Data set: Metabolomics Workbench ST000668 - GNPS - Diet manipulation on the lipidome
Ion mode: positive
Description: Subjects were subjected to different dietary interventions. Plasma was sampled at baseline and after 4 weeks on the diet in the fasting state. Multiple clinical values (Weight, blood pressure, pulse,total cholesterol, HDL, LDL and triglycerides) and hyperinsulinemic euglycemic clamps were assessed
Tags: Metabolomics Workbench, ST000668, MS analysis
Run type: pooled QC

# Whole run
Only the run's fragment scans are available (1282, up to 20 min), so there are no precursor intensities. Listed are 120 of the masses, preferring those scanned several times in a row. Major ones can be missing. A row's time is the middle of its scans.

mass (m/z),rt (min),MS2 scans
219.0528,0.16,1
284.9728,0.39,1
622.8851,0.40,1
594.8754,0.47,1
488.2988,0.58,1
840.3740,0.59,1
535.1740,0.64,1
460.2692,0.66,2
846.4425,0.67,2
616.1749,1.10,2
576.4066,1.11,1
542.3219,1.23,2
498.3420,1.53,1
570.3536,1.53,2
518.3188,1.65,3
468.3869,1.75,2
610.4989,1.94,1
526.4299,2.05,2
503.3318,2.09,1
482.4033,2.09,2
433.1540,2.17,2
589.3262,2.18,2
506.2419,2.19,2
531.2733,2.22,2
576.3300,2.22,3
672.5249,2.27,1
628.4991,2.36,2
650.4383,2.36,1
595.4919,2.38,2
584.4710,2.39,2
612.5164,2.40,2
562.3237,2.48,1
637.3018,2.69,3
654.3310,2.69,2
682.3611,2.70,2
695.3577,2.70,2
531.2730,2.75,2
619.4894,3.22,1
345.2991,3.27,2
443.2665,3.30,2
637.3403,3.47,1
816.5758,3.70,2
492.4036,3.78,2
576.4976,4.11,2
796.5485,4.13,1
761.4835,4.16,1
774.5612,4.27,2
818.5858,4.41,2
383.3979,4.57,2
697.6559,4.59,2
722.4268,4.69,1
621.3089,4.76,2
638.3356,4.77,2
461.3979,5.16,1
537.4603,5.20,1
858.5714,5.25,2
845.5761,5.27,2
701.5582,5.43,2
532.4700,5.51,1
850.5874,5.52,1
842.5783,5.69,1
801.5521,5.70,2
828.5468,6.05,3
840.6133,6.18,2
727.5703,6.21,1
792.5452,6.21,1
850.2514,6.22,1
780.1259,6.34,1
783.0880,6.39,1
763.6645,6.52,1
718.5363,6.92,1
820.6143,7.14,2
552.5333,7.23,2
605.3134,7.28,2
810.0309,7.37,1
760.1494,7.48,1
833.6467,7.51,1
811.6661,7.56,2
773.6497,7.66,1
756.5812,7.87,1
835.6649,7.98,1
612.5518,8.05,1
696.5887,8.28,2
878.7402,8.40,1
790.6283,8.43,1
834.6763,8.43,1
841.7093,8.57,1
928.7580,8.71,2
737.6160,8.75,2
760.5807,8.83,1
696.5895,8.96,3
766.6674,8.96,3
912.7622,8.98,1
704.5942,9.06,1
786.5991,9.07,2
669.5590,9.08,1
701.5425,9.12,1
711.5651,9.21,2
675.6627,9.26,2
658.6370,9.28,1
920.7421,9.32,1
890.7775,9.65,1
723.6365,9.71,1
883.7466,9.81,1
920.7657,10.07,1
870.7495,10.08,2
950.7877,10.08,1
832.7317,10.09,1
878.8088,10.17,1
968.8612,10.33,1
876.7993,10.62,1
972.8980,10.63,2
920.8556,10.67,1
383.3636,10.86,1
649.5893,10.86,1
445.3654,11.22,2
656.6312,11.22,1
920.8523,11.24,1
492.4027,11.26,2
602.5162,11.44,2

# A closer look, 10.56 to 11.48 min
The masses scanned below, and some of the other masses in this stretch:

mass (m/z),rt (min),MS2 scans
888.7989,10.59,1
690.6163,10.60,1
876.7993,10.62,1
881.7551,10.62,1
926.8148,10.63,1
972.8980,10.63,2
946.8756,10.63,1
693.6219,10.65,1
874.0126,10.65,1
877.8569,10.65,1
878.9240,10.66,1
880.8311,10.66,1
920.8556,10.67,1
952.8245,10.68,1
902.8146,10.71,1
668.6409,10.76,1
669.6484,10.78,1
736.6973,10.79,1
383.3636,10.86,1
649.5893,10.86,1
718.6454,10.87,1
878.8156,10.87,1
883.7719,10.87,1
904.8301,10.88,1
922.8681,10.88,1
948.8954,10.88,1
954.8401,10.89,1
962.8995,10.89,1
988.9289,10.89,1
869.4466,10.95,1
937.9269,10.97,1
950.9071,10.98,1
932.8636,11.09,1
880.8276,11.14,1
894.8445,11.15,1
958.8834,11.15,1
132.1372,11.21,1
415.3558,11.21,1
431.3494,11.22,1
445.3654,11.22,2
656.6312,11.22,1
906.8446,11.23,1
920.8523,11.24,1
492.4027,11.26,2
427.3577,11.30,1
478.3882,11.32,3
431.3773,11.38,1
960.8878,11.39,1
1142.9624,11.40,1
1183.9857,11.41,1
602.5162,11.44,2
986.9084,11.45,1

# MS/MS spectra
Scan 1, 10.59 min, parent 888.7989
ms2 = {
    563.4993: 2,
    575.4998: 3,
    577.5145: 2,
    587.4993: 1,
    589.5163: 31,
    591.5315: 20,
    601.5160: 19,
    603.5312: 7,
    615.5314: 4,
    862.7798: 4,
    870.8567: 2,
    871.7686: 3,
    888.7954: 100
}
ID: triacylglycerol; TG 53:3; C56H102O6; [M+NH4]+. Sum composition; the individual chains are not resolved.
Peaks: 563.4993: C36H67O4+; 575.4998: C37H67O4+; 577.5145: C37H69O4+; 589.5163: C38H69O4+; 591.5315: C38H71O4+; 601.5160: C39H69O4+; 603.5312: C39H71O4+; 615.5314: C40H71O4+; 862.7798: C54H104NO6+ (C2H2 lost); 871.7686: C56H103O6+ (NH3 lost); 888.7954: C56H106NO6+ precursor

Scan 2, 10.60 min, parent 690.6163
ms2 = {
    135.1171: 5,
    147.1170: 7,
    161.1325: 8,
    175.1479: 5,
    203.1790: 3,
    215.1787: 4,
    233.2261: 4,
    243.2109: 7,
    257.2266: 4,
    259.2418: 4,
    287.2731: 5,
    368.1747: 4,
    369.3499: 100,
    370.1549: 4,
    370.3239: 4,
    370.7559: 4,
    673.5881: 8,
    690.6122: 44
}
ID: cholesteryl ester; CE 20:4; C47H76O2; [M+NH4]+. Double-bond position and branching are not determined.
Peaks: 135.1171: C10H15+; 147.1170: C11H15+; 161.1325: C12H17+; 175.1479: C13H19+; 233.2261: C17H29+; 243.2109: C18H27+; 257.2266: C19H29+; 259.2418: C19H31+; 287.2731: C21H35+; 369.3499: C27H45+; 673.5881: C47H77O2+ (NH3 lost); 690.6122: C47H80NO2+ precursor

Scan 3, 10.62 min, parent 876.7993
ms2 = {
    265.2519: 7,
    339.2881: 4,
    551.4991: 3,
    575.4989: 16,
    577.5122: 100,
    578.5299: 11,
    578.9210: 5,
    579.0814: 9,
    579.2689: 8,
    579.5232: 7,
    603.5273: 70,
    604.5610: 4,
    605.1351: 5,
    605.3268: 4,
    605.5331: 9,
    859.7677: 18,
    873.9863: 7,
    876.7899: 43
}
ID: Lipid: TG 52:2 (C55H102O6, [M+NH4]+).
Peaks: 265.2519: C18H33O+; 575.4989: C37H67O4+; 604.5610: C39H74NO3+; 859.7677: C55H103O6+ (NH3 lost); 876.7899: C55H106NO6+ precursor

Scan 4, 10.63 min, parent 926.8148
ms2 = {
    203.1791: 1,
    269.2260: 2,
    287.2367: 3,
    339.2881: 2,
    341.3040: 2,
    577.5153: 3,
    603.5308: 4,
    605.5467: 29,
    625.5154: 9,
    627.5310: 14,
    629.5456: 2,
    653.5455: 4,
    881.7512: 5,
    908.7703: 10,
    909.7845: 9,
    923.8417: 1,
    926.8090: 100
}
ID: Level 3: TG 56:5 | C59H104O6 | [M+NH4]+.
Peaks: 203.1791: C15H23+; 269.2260: C20H29+; 287.2367: C20H31O+; 339.2881: C21H39O3+; 341.3040: C21H41O3+; 577.5153: C37H69O4+; 603.5308: C39H71O4+; 605.5467: C39H73O4+; 625.5154: C41H69O4+; 627.5310: C41H71O4+; 629.5456: C41H73O4+; 653.5455: C43H73O4+; 881.7512: C57H101O6+ (C2H7N lost); 909.7845: C59H105O6+ (NH3 lost); 926.8090: C59H108NO6+ precursor

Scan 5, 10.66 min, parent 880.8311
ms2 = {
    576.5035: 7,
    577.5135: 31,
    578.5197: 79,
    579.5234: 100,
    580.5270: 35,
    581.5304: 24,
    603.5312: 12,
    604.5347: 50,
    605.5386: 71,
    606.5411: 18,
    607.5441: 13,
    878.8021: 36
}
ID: The ion is C55H110NO6+. Some main peaks are unassigned, so the spectrum may be mixed.

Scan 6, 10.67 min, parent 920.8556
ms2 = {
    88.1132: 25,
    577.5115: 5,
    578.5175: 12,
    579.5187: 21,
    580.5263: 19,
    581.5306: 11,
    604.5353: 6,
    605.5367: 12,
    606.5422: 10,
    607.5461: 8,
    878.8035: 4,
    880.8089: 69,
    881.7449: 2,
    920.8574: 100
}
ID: The ion is C58H114NO6+.
Peaks: 578.5175: C36H68NO4+; 580.5263: C36H70NO4+; 606.5422: C38H72NO4+; 920.8574: C58H114NO6+ precursor

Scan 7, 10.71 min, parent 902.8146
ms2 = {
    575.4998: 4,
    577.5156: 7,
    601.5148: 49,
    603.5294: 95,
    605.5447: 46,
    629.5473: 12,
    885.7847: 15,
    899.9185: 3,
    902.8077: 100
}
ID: Level 3: TG 54:3 | C57H104O6 | [M+NH4]+.
Peaks: 575.4998: C37H67O4+; 577.5156: C37H69O4+; 601.5148: C39H69O4+; 603.5294: C39H71O4+; 605.5447: C39H73O4+; 629.5473: C41H73O4+; 885.7847: C57H105O6+ (NH3 lost); 902.8077: C57H108NO6+ precursor

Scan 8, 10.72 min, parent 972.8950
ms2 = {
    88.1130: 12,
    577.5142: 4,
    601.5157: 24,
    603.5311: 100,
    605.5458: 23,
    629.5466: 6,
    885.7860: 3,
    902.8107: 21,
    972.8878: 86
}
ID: The ion is C62H118NO6+. Likely class: Glycerolipids.
Peaks: 601.5157: C39H69O4+; 603.5311: C39H71O4+; 605.5458: C39H73O4+; 629.5466: C41H73O4+; 902.8107: C57H108NO6+ (C5H10 lost); 972.8878: C62H118NO6+ precursor

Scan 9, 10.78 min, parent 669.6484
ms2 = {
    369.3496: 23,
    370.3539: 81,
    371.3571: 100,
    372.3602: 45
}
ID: Ranked ion formulas (unconfirmed): C41H85N2O4+, score 0.19. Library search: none.

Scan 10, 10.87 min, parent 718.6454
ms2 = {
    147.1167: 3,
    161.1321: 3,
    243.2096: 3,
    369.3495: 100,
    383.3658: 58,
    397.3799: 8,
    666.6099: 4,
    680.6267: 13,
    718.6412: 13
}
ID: Level 3: CE 22:4 | C49H80O2 | [M+NH4]+.
Peaks: 369.3495: C27H45+; 383.3658: C28H47+; 397.3799: C29H49+; 718.6412: C49H84NO2+ precursor

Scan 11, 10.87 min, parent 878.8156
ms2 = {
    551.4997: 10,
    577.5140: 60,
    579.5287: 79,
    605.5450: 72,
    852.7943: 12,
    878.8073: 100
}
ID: Level 3: TG 52:1 | C55H104O6 | [M+NH4]+.
Peaks: 551.4997: C35H67O4+; 577.5140: C37H69O4+; 579.5287: C37H71O4+; 605.5450: C39H73O4+; 852.7943: C53H106NO6+ (C2H2 lost); 878.8073: C55H108NO6+ precursor

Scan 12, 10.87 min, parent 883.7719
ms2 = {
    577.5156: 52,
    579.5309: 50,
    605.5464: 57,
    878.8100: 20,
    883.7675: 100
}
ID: Appears at about the same time as scan 11, and together they fit one molecule, C55H104O6, as [M+NH4]+ there and [M+Na]+ here. The ion is then C55H104NaO6+.

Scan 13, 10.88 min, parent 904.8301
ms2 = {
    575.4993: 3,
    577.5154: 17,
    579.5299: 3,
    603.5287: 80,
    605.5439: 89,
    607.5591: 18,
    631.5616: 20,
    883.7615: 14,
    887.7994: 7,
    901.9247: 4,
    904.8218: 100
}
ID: triacylglycerol; TG 54:2; C57H106O6; [M+NH4]+.
Peaks: 577.5154: C37H69O4+; 603.5287: C39H71O4+; 631.5616: C41H75O4+; 887.7994: C57H107O6+ (NH3 lost); 904.8218: C57H110NO6+ precursor

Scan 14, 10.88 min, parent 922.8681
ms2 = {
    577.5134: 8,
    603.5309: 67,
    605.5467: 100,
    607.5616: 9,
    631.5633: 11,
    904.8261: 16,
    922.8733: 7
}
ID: The ion is C58H116NO6+. This scan alone may not settle the call. Some main peaks are unassigned, so the spectrum may be mixed.

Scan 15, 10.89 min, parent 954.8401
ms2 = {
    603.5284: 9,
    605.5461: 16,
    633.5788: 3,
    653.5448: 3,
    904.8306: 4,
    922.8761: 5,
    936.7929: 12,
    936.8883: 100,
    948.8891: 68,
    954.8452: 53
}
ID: Ion formula probably C61H112NO6+. Some main peaks are unassigned, so the spectrum may be mixed.

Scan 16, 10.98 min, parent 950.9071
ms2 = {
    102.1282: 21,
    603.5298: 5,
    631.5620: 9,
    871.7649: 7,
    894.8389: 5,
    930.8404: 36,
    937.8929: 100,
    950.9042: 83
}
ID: The ion is C60H120NO6+. This scan alone may not settle the call. Some main peaks are unassigned, so the spectrum may be mixed.

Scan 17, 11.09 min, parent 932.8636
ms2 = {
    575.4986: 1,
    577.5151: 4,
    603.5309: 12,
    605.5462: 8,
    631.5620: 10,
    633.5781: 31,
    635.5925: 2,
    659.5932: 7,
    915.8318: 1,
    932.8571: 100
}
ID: Level 3: TG 56:2 | C59H110O6 | [M+NH4]+.
Peaks: 575.4986: C37H67O4+; 577.5151: C37H69O4+; 603.5309: C39H71O4+; 605.5462: C39H73O4+; 631.5620: C41H75O4+; 633.5781: C41H77O4+; 635.5925: C41H79O4+; 659.5932: C43H79O4+; 932.8571: C59H114NO6+ precursor

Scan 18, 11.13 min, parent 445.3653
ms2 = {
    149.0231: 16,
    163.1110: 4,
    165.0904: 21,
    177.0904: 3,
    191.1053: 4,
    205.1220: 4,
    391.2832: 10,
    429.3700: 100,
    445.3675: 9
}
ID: The ion is C29H49O3+. This scan alone may not settle the call.

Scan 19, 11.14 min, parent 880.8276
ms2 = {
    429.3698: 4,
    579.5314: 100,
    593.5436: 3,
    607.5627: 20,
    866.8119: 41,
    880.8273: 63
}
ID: The ion is C55H110NO6+.
Peaks: 579.5314: C37H71O4+; 607.5627: C39H75O4+; 866.8119: C54H108NO6+ (CH2 lost); 880.8273: C55H110NO6+ precursor

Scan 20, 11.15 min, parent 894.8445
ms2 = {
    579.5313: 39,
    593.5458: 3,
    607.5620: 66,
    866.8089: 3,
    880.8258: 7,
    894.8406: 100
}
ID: Lipid: TG 53:0 (C56H108O6, [M+NH4]+).
Peaks: 579.5313: C37H71O4+; 593.5458: C38H73O4+; 607.5620: C39H75O4+; 866.8089: C54H108NO6+ (C2H4 lost); 880.8258: C55H110NO6+ (CH2 lost); 894.8406: C56H112NO6+ precursor

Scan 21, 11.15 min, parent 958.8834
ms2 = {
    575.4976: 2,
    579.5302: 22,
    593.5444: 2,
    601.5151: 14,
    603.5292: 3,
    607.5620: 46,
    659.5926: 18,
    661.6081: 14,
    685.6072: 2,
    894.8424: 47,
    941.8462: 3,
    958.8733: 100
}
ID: The ion is C61H116NO6+. Likely class: Glycerolipids.
Peaks: 575.4976: C37H67O4+; 579.5302: C37H71O4+; 593.5444: C38H73O4+; 601.5151: C39H69O4+; 603.5292: C39H71O4+; 607.5620: C39H75O4+; 659.5926: C43H79O4+; 661.6081: C43H81O4+; 685.6072: C45H81O4+; 894.8424: C56H112NO6+ (C5H4 lost); 941.8462: C61H113O6+ (NH3 lost); 958.8733: C61H116NO6+ precursor

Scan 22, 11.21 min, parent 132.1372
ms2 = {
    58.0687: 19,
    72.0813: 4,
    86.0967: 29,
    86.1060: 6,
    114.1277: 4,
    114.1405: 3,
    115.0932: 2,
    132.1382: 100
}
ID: C7H18NO+; most likely C7H17NO as [M+H]+. No structure assigned.
Peaks: 72.0813: C4H10N+ (C3H8O lost); 86.0967: C5H12N+ (C2H6O lost); 114.1277: C7H16N+ (H2O lost); 132.1382: C7H18NO+ precursor

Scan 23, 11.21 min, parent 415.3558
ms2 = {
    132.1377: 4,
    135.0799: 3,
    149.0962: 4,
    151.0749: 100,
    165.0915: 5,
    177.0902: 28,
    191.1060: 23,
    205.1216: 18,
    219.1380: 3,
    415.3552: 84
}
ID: The ion is C28H47O2+.
Peaks: 149.0962: C10H13O+; 151.0749: C9H11O2+; 165.0915: C10H13O2+; 177.0902: C11H13O2+; 191.1060: C12H15O2+; 205.1216: C13H17O2+; 415.3552: C28H47O2+ precursor

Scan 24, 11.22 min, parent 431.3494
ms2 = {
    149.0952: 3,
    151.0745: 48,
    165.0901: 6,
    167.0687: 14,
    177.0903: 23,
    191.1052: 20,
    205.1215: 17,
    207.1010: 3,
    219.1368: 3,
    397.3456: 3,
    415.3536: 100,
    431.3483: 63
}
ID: Ion formula probably C28H47O3+. This scan alone may not settle the call.
Peaks: 151.0745: C9H11O2+; 165.0901: C10H13O2+; 167.0687: C9H11O3+; 177.0903: C11H13O2+; 191.1052: C12H15O2+; 205.1215: C13H17O2+; 431.3483: C28H47O3+ precursor

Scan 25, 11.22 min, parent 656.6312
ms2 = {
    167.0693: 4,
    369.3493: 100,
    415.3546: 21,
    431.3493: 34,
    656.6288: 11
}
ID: cholesteryl ester; CE 17:0; C44H78O2; [M+NH4]+.
Peaks: 369.3493: C27H45+; 415.3546: C28H47O2+; 656.6288: C44H82NO2+ precursor

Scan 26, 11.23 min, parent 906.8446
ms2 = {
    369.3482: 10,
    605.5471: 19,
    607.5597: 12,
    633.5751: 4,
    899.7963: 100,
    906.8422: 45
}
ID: Ion formula probably C57H112NO6+. Some main peaks are unassigned, so the spectrum may be mixed.

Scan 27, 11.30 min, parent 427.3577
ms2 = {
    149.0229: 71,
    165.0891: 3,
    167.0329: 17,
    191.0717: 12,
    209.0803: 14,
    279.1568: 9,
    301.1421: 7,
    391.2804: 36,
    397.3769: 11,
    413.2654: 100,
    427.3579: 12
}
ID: Ion formula probably C29H47O2+. This ion alone may not settle the call. Some main peaks are unassigned, so the spectrum may be mixed.

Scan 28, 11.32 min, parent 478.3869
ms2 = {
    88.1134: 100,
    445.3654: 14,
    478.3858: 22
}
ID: Ion formula probably C29H52NO4+. This scan alone may not settle the call.

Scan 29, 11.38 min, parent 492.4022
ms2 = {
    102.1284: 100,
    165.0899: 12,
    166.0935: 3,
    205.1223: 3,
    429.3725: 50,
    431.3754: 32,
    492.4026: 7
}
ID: The ion is C30H54NO4+. This scan alone may not settle the call.
Peaks: 165.0899: C10H13O2+; 429.3725: C29H49O2+ (CH5NO2 lost); 492.4026: C30H54NO4+ precursor

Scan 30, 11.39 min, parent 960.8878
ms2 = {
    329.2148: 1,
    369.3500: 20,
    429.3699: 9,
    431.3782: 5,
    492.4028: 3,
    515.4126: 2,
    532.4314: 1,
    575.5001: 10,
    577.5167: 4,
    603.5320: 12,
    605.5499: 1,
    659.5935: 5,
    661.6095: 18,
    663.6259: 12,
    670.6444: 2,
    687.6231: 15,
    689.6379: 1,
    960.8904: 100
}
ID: The ion is C61H118NO6+.
Peaks: 369.3500: C27H45+; 429.3699: C29H49O2+; 492.4028: C30H54NO4+; 575.5001: C37H67O4+; 577.5167: C37H69O4+; 603.5320: C39H71O4+; 605.5499: C39H73O4+; 659.5935: C43H79O4+; 661.6095: C43H81O4+; 663.6259: C43H83O4+; 670.6444: C45H84NO2+; 687.6231: C45H83O4+; 689.6379: C45H85O4+; 960.8904: C61H118NO6+ precursor

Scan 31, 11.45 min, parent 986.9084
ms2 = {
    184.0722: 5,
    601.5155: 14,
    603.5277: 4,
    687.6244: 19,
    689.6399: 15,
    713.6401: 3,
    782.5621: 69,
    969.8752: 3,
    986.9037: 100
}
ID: [M+NH4]+ of TG 60:3, C63H116O6 (rule-based lipid annotation).
Peaks: 601.5155: C39H69O4+; 687.6244: C45H83O4+; 689.6399: C45H85O4+; 713.6401: C47H85O4+; 986.9037: C63H120NO6+ precursor

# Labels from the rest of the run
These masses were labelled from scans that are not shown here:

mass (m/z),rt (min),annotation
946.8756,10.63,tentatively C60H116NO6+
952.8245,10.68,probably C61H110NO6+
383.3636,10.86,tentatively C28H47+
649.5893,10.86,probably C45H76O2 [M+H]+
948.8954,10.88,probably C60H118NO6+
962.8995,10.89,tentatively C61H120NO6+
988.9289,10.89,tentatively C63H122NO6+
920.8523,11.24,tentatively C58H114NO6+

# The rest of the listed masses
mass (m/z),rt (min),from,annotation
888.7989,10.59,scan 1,"TG 53:3, C56H102O6 [M+NH4]+"
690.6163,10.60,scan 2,"CE 20:4, C47H76O2 [M+NH4]+"
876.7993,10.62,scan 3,"TG 52:2, C55H102O6 [M+NH4]+"
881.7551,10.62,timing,probably [M+Na]+ of the molecule that gives 876.7993 (TG 52:2)
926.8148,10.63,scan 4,"TG 56:5, C59H104O6 [M+NH4]+"
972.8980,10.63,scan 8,C62H118NO6+
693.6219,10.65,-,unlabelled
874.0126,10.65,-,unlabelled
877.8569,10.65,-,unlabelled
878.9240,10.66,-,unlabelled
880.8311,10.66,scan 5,probably C55H110NO6+ (the spectrum may be mixed)
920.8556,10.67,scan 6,C58H114NO6+
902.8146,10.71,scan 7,"TG 54:3, C57H104O6 [M+NH4]+"
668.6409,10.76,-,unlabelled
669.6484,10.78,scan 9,unlabelled
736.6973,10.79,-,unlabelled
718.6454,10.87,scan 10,"CE 22:4, C49H80O2 [M+NH4]+"
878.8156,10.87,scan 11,"TG 52:1, C55H104O6 [M+NH4]+"
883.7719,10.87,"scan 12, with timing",probably [M+Na]+ of the molecule that gives 878.8156 (TG 52:1)
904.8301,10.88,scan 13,"TG 54:2, C57H106O6 [M+NH4]+"
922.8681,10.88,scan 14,probably C58H116NO6+ (the spectrum may be mixed)
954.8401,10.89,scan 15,tentatively C61H112NO6+ (the spectrum may be mixed)
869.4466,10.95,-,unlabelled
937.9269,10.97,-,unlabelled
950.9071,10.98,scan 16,probably C60H120NO6+ (the spectrum may be mixed)
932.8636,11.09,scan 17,"TG 56:2, C59H110O6 [M+NH4]+"
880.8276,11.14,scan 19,C55H110NO6+
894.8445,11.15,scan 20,"TG 53:0, C56H108O6 [M+NH4]+"
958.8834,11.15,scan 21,C61H116NO6+
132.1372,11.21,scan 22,probably C7H17NO [M+H]+
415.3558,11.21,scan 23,C28H47O2+
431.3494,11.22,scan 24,tentatively C28H47O3+
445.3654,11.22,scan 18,probably C29H49O3+
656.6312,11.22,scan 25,"CE 17:0, C44H78O2 [M+NH4]+"
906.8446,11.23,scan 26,tentatively C57H112NO6+ (the spectrum may be mixed)
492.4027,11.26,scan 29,probably C30H54NO4+
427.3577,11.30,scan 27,tentatively C29H47O2+ (the spectrum may be mixed)
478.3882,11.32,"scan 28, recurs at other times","tentatively C29H52NO4+ (perhaps background, or a peak's tail)"
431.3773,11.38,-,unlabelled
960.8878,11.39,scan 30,C61H118NO6+
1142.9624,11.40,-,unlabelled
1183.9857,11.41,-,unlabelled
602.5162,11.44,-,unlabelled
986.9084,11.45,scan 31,"TG 60:3, C63H116O6 [M+NH4]+"

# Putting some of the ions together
- At 10.62 min, 2 masses probably come from one molecule, TG 52:2 (C55H102O6): 876.7993 [M+NH4]+ and 881.7551 [M+Na]+.
- At 10.87 min, 2 masses probably come from one molecule, TG 52:1 (C55H104O6): 878.8156 [M+NH4]+ and 883.7719 [M+Na]+.